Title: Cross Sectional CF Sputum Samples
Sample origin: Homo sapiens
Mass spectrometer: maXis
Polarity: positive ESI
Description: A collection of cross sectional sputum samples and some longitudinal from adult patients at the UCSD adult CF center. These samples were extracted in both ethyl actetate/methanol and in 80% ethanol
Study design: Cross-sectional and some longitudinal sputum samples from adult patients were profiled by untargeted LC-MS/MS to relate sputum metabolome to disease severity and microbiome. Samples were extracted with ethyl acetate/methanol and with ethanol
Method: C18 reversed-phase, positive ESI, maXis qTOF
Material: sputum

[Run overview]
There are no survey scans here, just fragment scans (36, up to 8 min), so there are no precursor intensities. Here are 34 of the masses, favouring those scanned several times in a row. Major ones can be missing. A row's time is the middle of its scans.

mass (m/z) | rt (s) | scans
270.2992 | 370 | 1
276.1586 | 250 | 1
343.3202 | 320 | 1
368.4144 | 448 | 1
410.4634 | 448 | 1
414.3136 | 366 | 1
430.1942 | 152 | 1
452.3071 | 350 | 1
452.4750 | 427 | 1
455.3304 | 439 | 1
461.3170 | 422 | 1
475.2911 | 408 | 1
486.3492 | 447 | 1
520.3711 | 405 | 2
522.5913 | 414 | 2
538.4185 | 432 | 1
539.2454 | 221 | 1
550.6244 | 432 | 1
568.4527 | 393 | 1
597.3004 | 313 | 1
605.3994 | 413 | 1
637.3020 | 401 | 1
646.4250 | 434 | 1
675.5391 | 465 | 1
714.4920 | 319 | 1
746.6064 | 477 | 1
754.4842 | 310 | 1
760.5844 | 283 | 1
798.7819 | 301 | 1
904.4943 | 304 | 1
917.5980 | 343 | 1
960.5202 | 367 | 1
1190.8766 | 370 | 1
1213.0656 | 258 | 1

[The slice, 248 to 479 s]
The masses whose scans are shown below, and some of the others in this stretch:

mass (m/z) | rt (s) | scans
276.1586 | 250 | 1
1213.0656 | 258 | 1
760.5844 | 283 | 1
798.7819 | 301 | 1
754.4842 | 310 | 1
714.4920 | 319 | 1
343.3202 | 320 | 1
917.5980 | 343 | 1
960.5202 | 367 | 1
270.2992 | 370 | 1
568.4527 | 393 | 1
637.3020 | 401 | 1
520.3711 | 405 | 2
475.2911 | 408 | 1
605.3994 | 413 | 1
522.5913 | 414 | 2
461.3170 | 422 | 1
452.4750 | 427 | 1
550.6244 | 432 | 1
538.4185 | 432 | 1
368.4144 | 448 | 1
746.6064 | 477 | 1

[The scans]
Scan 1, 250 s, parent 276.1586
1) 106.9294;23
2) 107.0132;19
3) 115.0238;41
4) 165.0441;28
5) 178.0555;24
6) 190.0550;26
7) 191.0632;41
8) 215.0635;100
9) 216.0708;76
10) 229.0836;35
Tentative composition C16H22NO3+. Much of the strong signal is not assigned to this ion.

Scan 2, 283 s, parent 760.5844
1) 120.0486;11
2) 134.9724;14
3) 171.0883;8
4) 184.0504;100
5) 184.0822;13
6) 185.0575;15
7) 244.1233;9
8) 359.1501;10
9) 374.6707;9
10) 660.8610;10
Tentative composition C42H83NO8P+. This scan alone may not settle the call.
Annotated peaks:
- 185.0575 C5H14O5P+

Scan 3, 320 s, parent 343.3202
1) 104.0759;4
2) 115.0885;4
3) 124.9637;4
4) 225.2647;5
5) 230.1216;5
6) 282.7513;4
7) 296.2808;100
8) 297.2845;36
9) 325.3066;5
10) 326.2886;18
Tentative composition C21H43O3+. Much of the strong signal is not assigned to this ion.

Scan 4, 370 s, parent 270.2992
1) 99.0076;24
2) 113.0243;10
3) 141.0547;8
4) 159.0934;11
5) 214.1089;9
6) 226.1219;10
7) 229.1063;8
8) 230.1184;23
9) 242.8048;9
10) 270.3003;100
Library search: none. No confident formula.

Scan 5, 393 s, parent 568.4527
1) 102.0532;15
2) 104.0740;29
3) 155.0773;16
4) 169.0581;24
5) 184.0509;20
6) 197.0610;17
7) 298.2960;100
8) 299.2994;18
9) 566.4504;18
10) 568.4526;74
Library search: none. No confident formula.

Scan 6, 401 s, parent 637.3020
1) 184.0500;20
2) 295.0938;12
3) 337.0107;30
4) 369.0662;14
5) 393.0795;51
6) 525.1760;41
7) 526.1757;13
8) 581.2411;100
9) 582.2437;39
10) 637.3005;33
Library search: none. No confident formula. Precursor loses C4H8 to 581.2411.

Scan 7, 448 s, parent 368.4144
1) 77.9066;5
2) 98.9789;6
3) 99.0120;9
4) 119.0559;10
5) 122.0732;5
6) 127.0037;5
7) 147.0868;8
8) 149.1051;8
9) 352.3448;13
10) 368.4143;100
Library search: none. No confident formula.

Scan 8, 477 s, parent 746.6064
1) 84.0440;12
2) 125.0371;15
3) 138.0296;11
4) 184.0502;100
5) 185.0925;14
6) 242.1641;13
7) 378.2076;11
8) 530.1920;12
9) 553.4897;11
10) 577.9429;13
Tentative composition C42H85NO7P+.
Annotated peaks:
- 84.0440 C4H6NO+
- 125.0371 C3H10O3P+
- 185.0925 C6H18O4P+

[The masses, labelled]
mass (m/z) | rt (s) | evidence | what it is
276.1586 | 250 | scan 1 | tentatively C16H22NO3+ (the spectrum may be mixed)
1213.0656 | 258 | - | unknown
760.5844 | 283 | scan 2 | tentatively C42H83NO8P+
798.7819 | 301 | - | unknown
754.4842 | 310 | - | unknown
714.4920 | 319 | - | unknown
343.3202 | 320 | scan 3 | tentatively C21H43O3+ (the spectrum may be mixed)
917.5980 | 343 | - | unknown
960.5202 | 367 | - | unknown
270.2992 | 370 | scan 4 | unknown
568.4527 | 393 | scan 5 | unknown
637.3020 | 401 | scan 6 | unknown
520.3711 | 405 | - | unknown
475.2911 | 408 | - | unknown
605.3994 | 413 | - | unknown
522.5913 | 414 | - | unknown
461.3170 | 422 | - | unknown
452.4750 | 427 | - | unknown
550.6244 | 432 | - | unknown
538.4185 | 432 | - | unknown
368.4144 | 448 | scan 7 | unknown
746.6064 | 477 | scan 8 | tentatively C42H85NO7P+